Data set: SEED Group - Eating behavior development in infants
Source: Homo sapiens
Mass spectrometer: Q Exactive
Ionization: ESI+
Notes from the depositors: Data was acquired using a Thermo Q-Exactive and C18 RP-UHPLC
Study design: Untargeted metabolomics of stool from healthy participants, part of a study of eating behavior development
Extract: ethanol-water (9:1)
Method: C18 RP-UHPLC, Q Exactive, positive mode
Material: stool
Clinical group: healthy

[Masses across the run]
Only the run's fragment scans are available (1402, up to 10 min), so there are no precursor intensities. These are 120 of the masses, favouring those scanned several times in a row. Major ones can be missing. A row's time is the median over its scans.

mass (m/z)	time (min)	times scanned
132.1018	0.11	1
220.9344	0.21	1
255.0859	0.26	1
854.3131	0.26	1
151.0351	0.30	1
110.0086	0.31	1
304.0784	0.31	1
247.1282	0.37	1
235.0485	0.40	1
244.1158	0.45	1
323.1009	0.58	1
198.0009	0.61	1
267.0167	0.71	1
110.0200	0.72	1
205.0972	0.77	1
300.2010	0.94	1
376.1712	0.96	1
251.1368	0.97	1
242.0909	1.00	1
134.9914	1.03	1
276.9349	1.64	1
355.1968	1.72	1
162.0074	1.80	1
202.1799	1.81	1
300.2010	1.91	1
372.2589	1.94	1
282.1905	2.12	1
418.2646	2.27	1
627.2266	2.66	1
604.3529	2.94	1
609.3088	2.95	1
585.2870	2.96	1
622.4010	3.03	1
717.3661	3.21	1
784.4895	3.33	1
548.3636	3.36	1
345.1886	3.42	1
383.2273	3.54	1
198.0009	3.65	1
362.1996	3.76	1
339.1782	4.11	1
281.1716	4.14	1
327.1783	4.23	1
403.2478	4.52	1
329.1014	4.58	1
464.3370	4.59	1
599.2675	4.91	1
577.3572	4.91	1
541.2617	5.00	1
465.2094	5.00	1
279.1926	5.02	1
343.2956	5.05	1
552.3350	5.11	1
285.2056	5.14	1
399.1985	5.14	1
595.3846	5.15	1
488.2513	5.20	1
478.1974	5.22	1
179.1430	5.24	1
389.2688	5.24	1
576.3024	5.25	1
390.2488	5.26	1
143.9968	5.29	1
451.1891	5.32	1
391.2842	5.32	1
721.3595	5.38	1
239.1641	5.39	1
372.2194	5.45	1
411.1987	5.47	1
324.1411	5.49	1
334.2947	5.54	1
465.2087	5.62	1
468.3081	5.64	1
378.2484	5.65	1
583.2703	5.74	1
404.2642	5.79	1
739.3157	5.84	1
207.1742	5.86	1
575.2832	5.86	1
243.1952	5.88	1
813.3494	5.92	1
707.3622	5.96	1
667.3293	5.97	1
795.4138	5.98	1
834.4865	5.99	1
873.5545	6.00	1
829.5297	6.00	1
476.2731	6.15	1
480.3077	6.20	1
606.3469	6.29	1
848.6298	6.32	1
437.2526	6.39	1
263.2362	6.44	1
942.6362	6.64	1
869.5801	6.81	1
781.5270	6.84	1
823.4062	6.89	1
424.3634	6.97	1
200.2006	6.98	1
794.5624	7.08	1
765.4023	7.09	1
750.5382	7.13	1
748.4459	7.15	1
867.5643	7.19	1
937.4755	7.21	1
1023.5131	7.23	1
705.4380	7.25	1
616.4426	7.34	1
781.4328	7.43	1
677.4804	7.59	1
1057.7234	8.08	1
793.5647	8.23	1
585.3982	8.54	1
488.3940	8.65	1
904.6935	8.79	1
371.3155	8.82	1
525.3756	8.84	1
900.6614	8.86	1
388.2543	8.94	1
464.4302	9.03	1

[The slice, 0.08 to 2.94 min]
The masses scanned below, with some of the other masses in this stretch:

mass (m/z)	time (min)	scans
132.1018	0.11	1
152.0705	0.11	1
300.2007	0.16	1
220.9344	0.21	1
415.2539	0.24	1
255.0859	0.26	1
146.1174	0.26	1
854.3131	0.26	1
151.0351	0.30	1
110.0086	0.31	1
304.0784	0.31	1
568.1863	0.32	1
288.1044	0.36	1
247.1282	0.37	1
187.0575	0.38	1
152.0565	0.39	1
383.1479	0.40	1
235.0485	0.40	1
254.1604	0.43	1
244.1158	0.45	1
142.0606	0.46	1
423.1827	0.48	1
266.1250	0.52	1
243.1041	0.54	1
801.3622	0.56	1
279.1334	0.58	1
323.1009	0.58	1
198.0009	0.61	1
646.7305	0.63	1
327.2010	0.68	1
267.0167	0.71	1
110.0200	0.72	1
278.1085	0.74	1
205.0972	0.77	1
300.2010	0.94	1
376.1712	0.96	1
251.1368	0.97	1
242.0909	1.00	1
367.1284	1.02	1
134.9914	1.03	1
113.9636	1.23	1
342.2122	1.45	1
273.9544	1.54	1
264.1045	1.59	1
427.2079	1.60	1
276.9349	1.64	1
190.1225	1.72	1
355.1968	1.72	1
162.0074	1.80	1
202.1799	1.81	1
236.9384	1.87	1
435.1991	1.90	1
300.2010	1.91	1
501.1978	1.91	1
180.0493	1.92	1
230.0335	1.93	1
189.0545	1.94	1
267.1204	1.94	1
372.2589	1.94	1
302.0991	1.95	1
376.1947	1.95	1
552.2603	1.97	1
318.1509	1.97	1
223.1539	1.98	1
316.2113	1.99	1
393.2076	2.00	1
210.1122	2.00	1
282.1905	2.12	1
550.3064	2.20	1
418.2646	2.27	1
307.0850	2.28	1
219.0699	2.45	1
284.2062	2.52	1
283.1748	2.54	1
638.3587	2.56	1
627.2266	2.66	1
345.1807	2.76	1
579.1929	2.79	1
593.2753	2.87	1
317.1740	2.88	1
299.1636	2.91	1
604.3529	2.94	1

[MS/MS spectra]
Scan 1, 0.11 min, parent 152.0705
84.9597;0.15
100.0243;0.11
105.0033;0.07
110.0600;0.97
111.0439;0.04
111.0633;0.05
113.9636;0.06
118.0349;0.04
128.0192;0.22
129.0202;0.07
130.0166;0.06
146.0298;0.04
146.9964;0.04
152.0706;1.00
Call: C8H9NO2, seen as [M+H]+; assigned to Acetaminophen, CC(=O)Nc1ccc(O)cc1. Likely class: Phenols.
Annotated peaks:
- 110.0600: C6H8NO+ (C2H2O lost)
- 152.0706: C8H10NO2+ (precursor)
Structure candidates for C8H9NO2 [M+H]+, most likely first:
- Acetaminophen, CC(=O)Nc1ccc(O)cc1 0.91
- none of these 0.09

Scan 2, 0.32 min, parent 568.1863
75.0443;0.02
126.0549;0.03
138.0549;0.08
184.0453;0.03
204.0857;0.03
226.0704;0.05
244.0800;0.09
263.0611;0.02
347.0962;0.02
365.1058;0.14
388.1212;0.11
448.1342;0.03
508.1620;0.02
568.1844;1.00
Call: Composition C20H35NNaO16+; not identified further. Likely class: Organooxygen compounds.
Annotated peaks:
- 75.0443: C3H7O2+
- 126.0549: C6H8NO2+
- 138.0549: C7H8NO2+
- 184.0453: C4H10NO7+
- 204.0857: C8H14NO5+
- 226.0704: C10H12NO5+
- 244.0800: C8H15NNaO6+
- 263.0611: C6H15O11+
- 365.1058: C12H22NaO11+
- 388.1212: C14H23NNaO10+ (C6H12O6 lost)
- 508.1620: C18H31NNaO14+ (C2H4O2 lost)
- 568.1844: C20H35NNaO16+ (precursor)

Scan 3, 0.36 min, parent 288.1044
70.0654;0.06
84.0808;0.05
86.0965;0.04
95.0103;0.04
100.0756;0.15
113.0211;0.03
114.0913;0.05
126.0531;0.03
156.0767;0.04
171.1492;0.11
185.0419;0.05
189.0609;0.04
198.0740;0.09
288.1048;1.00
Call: Best ion formula, uncertain: C10H19NNaO7+. Another ion of the same compound would help confirm this.
Annotated peaks:
- 70.0654: C4H8N+
- 84.0808: C5H10N+
- 86.0965: C5H12N+
- 95.0103: C3H4NaO2+ (C7H15NO5 lost)
- 100.0756: C5H10NO+ (C5H9NaO6 lost)
- 113.0211: C3H6NaO3+ (C7H13NO4 lost)
- 114.0913: C6H12NO+ (C4H7NaO6 lost)
- 126.0531: C4H9NNaO2+ (C6H10O5 lost)
- 185.0419: C6H10NaO5+ (C4H9NO2 lost)
- 198.0740: C7H13NNaO4+ (C3H6O3 lost)
- 288.1048: C10H19NNaO7+ (precursor)

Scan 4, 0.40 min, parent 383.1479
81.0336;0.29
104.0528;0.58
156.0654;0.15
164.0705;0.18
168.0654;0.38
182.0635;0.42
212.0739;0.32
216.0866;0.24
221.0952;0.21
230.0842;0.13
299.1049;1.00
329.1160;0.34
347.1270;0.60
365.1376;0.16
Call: Ion C14H27N2O8S+, likely [M+H]+ of C14H26N2O8S; structure open. Likely class: Carboxylic acids and derivatives.
Annotated peaks:
- 81.0336: C5H5O+
- 104.0528: C4H10NS+
- 156.0654: C7H10NO3+
- 164.0705: C9H10NO2+
- 168.0654: C8H10NO3+
- 182.0635: C9H12NOS+
- 216.0866: C9H14NO5+ (C5H13NO3S lost)
- 221.0952: C8H17N2O3S+ (C6H10O5 lost)
- 230.0842: C10H16NO3S+ (C4H11NO5 lost)
- 299.1049: C13H19N2O4S+
- 329.1160: C14H21N2O5S+ (3 H2O lost)
- 347.1270: C14H23N2O6S+ (2 H2O lost)
- 365.1376: C14H25N2O7S+ (H2O lost)
Structure candidates for C14H26N2O8S [M+H]+, most likely first:
- CSCCC(NCC(=O)C(O)C(O)C(O)CO)C(=O)NC(C)C(=O)O (in silico) 0.09
- CSCCC(NC(=O)C(C)NCC(=O)C(O)C(O)C(O)CO)C(=O)O (in silico) 0.03
- none of these 0.88

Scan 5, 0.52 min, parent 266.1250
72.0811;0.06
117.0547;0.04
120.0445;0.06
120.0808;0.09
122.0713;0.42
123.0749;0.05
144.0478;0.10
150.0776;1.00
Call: Ion C11H16N5O3+, likely [M+H]+ of C11H15N5O3; structure open. Likely class: Purine nucleosides.
Annotated peaks:
- 72.0811: C4H10N+ (C7H6N4O3 lost)
- 120.0445: C7H6NO+ (C4H10N4O2 lost)
- 120.0808: C8H10N+ (C3H6N4O3 lost)
- 122.0713: C6H8N3+ (C5H8N2O3 lost)
- 150.0776: C6H8N5+ (C5H8O3 lost)

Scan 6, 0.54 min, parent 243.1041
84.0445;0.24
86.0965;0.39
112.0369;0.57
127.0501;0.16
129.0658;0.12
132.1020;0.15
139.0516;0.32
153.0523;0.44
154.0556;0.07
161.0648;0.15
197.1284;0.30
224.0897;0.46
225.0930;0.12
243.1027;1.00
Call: Unassigned.

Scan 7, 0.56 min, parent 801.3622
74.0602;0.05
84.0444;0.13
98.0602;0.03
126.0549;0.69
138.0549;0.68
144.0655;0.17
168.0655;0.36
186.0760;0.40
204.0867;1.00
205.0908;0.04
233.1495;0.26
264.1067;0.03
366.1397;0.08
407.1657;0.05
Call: Composition C32H57N4O19+; not identified further. Likely class: Organooxygen compounds.
Annotated peaks:
- 74.0602: C3H8NO+
- 84.0444: C4H6NO+
- 126.0549: C6H8NO2+
- 138.0549: C7H8NO2+
- 144.0655: C6H10NO3+
- 168.0655: C8H10NO3+
- 186.0760: C8H12NO4+
- 204.0867: C8H14NO5+
- 233.1495: C10H21N2O4+
- 366.1397: C14H24NO10+

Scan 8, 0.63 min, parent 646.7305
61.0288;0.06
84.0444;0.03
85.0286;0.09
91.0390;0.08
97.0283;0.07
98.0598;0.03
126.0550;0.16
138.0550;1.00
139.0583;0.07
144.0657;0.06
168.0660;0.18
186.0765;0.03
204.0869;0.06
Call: Small ions: 168.0660 C8H10NO3+, 144.0657 C6H10NO3+, 138.0550 C7H8NO2+, 126.0550 C6H8NO2+, 91.0390 C3H7O3+, 85.0286 C4H5O2+, 61.0288 C2H5O2+.

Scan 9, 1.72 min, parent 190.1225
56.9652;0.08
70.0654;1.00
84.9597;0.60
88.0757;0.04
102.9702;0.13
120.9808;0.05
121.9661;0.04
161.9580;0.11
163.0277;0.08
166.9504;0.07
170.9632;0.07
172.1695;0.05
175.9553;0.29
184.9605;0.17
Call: Best ion formula, uncertain: C12H16NO+.

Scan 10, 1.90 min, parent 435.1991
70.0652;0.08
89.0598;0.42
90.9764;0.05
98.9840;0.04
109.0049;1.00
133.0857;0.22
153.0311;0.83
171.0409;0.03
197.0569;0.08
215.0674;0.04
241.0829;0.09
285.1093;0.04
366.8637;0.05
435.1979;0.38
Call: Small ions: 89.0598 C4H9O2+, 70.0652 C4H8N+.

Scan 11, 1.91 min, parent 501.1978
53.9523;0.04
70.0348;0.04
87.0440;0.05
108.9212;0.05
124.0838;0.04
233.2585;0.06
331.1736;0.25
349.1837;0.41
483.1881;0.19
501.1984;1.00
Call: Candidate ion formulas, none certain: C24H29N4O8+ 0.30; C19H34N4NaO8S+ 0.18. Precursor loses H2O to 483.1881. Small ions: 87.0440 C4H7O2+.

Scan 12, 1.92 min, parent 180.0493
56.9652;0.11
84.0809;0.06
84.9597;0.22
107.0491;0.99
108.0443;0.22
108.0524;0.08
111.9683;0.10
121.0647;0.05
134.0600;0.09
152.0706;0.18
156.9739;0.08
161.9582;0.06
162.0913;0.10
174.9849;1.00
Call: Best ion formula, uncertain: C5H10NO6+. Possibly formed in the source. Some main peaks are unassigned, so the spectrum may be mixed.

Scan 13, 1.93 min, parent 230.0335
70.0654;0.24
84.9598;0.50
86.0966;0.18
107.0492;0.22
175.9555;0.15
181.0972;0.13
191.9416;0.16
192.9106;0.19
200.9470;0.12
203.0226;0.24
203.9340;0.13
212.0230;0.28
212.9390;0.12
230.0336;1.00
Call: Precursor loses H2O to 212.0230, HCN to 203.0226. Small ions: 70.0654 C4H8N+.

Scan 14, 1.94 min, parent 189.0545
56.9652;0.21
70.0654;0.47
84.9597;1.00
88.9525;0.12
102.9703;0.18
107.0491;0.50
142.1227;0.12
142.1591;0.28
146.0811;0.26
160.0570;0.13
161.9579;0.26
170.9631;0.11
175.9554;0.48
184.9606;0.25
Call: Small ions: 107.0491 C7H7O+, 70.0654 C4H8N+.

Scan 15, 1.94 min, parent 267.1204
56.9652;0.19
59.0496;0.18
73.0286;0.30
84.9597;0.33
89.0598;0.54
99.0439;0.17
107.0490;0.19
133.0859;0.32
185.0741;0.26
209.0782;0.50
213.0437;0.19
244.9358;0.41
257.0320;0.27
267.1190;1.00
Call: Small ions: 89.0598 C4H9O2+, 73.0286 C3H5O2+, 59.0496 C3H7O+.

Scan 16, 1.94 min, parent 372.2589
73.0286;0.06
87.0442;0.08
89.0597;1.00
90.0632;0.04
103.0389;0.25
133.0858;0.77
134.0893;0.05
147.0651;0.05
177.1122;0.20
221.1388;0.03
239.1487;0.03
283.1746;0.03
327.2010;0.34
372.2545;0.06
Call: Ion C16H38NO8+, likely [M+NH4]+ of C16H34O8; structure open.
Annotated peaks:
- 73.0286: C3H5O2+
- 87.0442: C4H7O2+
- 89.0597: C4H9O2+
- 103.0389: C4H7O3+
- 147.0651: C6H11O4+
- 177.1122: C8H17O4+
- 327.2010: C14H31O8+ (C2H7N lost)
Structure candidates for C16H34O8 [M+NH4]+, most likely first:
- CCOCCOCCOCCOCCOCCOCCOCCO 0.13
- none of these 0.87

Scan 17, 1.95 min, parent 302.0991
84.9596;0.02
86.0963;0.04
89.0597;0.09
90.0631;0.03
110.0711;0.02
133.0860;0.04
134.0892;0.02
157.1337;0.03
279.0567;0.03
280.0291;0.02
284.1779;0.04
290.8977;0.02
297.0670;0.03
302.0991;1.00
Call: Best ion formula, uncertain: C14H17NNaO5+. Another ion of the same compound would help confirm this.

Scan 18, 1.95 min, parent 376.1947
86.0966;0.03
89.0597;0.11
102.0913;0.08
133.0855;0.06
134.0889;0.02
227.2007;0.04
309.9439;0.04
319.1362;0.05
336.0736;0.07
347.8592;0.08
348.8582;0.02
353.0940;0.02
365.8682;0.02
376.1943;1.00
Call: Ion C15H31NNaO8+, likely [M+Na]+ of C15H31NO8; structure open. Another ion of the same compound would help confirm this.
Annotated peaks:
- 86.0966: C5H12N+
- 89.0597: C4H9O2+
- 102.0913: C5H12NO+
- 227.2007: C14H27O2+ (CH4NNaO6 lost)
- 319.1362: C12H24NaO8+ (C3H7N lost)
- 376.1943: C15H31NNaO8+ (precursor)

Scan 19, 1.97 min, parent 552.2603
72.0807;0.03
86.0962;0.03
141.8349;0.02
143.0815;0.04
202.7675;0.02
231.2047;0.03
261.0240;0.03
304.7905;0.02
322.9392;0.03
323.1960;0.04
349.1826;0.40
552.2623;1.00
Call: Precursor loses C8H13NO5 to 349.1826. Small ions: 143.0815 C6H11N2O2+, 86.0962 C5H12N+, 72.0807 C4H10N+.

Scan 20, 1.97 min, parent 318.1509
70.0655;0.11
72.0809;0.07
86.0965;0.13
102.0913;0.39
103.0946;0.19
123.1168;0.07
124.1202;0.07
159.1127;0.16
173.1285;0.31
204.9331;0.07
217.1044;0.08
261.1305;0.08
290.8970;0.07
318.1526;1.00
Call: Tentatively Tiemonium, C[N+]1(CCC(O)(c2ccccc2)c2cccs2)CCOCC1 (C18H24NO2S, [M]+). A better scan would help confirm this.
Annotated peaks:
- 70.0655: C4H8N+
- 72.0809: C4H10N+
- 86.0965: C5H12N+
- 102.0913: C5H12NO+
- 123.1168: C9H15+ (C9H9NO2S lost)
- 217.1044: C14H17S+ (C4H7NO2 lost)
- 261.1305: C16H21OS+ (C2H3NO lost)
- 318.1526: C18H24NO2S+ (precursor)
Structure candidates for C18H24NO2S [M]+, most likely first:
- Tiemonium, C[N+]1(CCC(O)(c2ccccc2)c2cccs2)CCOCC1 0.50
- none of these 0.50

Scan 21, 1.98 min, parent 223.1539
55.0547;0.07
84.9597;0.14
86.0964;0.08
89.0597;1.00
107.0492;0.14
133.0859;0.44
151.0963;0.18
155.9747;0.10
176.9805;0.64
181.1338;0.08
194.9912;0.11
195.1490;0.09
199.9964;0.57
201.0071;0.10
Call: Best ion formula, uncertain: C10H23O5+.
Annotated peaks:
- 55.0547: C4H7+
- 89.0597: C4H9O2+ (C6H14O3 lost)
- 107.0492: C7H7O+
- 151.0963: C6H15O4+ (C4H8O lost)

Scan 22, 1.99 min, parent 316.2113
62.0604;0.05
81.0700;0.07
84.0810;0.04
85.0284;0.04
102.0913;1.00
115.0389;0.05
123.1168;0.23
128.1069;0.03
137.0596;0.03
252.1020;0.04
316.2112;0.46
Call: Ion C16H30NO5+, likely [M+H]+ of C16H29NO5; structure open.
Annotated peaks:
- 62.0604: C2H8NO+
- 81.0700: C6H9+
- 85.0284: C4H5O2+
- 102.0913: C5H12NO+
- 115.0389: C5H7O3+
- 123.1168: C9H15+ (C7H15NO5 lost)
- 316.2112: C16H30NO5+ (precursor)
Structure candidates for C16H29NO5 [M+H]+, most likely first:
- CC1(C)CC(OC(=O)CCCC(=O)O)CC(C)(C)N1CCO (in silico) 0.05
- COC(=O)CCC(=O)OCCN1C(C)(C)CC(O)CC1(C)C 0.03
- COC(=O)CCC(=O)OC1CC(C)(C)N(CCO)C(C)(C)C1 (in silico) 0.03
- none of these 0.89

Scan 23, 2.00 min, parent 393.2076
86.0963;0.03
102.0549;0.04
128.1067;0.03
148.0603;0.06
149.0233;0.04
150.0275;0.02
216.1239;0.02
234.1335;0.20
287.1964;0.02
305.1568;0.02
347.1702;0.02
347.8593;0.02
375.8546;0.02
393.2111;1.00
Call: Small ions: 102.0549 C4H8NO2+, 86.0963 C5H12N+.

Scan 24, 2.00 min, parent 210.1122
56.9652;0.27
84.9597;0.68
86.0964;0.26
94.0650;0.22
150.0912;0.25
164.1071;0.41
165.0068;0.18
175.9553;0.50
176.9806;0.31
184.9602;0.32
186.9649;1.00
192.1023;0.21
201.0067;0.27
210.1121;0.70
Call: Composition C11H16NO3+; not identified further. A better scan would help confirm this. Some main peaks are unassigned, so the spectrum may be mixed.

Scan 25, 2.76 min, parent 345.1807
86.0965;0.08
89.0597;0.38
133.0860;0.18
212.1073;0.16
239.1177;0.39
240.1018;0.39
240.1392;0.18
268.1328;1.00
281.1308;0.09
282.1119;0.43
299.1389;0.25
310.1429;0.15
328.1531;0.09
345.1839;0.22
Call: Composition C19H25N2O4+; not identified further.
Annotated peaks:
- 86.0965: C5H12N+
- 212.1073: C14H14NO+ (C5H11NO3 lost)
- 239.1177: C15H15N2O+ (C4H10O3 lost)
- 240.1018: C15H14NO2+ (C4H11NO2 lost)
- 240.1392: C16H18NO+ (C3H7NO3 lost)
- 268.1328: C17H18NO2+ (C2H7NO2 lost)
- 282.1119: C17H16NO3+
- 299.1389: C17H19N2O3+ (C2H6O lost)
- 310.1429: C19H20NO3+ (H2O + NH3 lost)
- 328.1531: C19H22NO4+ (NH3 lost)
- 345.1839: C19H25N2O4+ (precursor)

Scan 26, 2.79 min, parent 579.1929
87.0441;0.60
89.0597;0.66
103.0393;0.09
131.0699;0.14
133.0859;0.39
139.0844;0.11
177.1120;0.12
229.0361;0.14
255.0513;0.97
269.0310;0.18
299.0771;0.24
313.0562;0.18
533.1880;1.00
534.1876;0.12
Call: Precursor loses CH2O2 to 533.1880. Small ions: 103.0393 C4H7O3+, 89.0597 C4H9O2+, 87.0441 C4H7O2+.

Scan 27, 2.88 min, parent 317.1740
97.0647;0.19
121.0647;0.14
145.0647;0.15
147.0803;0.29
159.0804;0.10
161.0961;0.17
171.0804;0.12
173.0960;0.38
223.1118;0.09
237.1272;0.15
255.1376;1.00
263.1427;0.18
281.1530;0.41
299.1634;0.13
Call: Composition C19H25O4+; not identified further. Likely class: Steroids and steroid derivatives.
Annotated peaks:
- 97.0647: C6H9O+
- 121.0647: C8H9O+ (C11H16O3 lost)
- 145.0647: C10H9O+ (C9H16O3 lost)
- 147.0803: C10H11O+ (C9H14O3 lost)
- 159.0804: C11H11O+ (C8H14O3 lost)
- 161.0961: C11H13O+ (C8H12O3 lost)
- 171.0804: C12H11O+ (C7H14O3 lost)
- 173.0960: C12H13O+ (C7H12O3 lost)
- 223.1118: C16H15O+
- 237.1272: C17H17O+
- 255.1376: C17H19O2+ (C2H6O2 lost)
- 263.1427: C19H19O+ (3 H2O lost)
- 281.1530: C19H21O2+ (2 H2O lost)
- 299.1634: C19H23O3+ (H2O lost)

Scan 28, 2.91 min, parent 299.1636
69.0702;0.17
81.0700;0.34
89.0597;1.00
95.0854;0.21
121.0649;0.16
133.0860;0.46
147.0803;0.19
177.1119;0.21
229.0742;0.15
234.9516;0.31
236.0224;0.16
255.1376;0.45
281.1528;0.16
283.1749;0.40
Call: Precursor loses H2O to 281.1528. Small ions: 121.0649 C8H9O+, 95.0854 C7H11+, 89.0597 C4H9O2+, 81.0700 C6H9+, 69.0702 C5H9+.

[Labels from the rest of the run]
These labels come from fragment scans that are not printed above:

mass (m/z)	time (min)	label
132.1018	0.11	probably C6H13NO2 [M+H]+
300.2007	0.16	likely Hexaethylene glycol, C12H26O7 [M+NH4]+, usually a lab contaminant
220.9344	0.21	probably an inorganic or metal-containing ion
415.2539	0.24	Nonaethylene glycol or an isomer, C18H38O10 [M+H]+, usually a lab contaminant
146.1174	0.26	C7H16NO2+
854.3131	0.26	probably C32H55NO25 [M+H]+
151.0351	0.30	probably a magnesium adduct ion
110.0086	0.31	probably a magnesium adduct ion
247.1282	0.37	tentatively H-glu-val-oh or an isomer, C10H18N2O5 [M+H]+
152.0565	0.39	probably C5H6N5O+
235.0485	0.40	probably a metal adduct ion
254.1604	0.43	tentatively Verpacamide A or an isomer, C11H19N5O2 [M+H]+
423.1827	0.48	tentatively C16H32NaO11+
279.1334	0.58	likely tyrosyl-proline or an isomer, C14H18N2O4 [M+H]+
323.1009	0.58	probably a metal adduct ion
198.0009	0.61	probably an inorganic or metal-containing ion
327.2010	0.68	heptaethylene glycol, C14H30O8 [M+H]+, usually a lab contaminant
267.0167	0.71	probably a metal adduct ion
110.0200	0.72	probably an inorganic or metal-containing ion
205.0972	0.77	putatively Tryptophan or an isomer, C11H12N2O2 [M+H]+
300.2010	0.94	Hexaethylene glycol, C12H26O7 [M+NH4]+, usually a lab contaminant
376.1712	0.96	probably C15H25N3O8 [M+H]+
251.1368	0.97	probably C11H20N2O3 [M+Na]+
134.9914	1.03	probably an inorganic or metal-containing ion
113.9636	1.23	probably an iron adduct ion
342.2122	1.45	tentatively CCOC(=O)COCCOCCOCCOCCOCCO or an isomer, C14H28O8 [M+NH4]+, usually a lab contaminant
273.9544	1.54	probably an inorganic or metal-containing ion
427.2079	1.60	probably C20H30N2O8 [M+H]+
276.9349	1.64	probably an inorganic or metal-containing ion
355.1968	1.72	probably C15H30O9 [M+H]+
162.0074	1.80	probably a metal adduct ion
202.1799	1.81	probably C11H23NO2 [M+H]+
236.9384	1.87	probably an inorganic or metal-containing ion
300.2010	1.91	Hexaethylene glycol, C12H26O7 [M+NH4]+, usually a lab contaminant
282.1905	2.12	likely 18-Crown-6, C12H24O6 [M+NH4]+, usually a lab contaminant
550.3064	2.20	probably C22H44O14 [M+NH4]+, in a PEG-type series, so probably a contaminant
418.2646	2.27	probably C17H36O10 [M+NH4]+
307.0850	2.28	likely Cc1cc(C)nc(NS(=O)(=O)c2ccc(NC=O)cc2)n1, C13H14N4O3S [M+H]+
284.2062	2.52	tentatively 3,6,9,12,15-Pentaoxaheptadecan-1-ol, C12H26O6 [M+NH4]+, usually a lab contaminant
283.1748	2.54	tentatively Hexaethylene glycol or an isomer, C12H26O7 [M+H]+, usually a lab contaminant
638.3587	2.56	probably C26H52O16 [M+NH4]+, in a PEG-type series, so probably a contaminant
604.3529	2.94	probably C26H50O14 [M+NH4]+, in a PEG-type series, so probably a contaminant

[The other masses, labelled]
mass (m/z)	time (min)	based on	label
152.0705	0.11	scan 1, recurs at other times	Acetaminophen, C8H9NO2 [M+H]+ (perhaps background, or a peak's tail)
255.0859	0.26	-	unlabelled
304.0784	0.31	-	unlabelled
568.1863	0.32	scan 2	C20H35NNaO16+
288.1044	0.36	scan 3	tentatively C10H19NNaO7+
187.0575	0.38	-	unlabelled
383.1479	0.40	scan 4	probably C14H26N2O8S [M+H]+
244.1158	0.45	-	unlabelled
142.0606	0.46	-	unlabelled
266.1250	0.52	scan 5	probably C11H15N5O3 [M+H]+
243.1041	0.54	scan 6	unlabelled
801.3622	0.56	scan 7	C32H57N4O19+
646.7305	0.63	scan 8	unlabelled
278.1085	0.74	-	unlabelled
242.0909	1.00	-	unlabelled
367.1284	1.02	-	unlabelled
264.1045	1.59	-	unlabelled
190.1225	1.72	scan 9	tentatively C12H16NO+
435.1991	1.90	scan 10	unlabelled
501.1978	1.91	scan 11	unlabelled
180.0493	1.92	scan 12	tentatively C5H10NO6+ (the spectrum may be mixed)
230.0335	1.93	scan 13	unlabelled
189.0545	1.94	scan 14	unlabelled
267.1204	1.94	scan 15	unlabelled
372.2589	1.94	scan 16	probably C16H34O8 [M+NH4]+
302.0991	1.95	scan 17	tentatively C14H17NNaO5+
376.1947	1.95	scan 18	probably C15H31NO8 [M+Na]+
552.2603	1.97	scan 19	unlabelled
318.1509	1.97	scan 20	tentatively Tiemonium, C18H24NO2S [M]+
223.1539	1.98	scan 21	tentatively C10H23O5+
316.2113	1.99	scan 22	probably C16H29NO5 [M+H]+
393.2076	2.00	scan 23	unlabelled
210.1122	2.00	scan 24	probably C11H16NO3+ (the spectrum may be mixed)
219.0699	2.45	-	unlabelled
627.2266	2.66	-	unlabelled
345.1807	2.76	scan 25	C19H25N2O4+
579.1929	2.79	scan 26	unlabelled
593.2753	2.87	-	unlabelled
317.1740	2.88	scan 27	C19H25O4+
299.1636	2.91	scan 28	unlabelled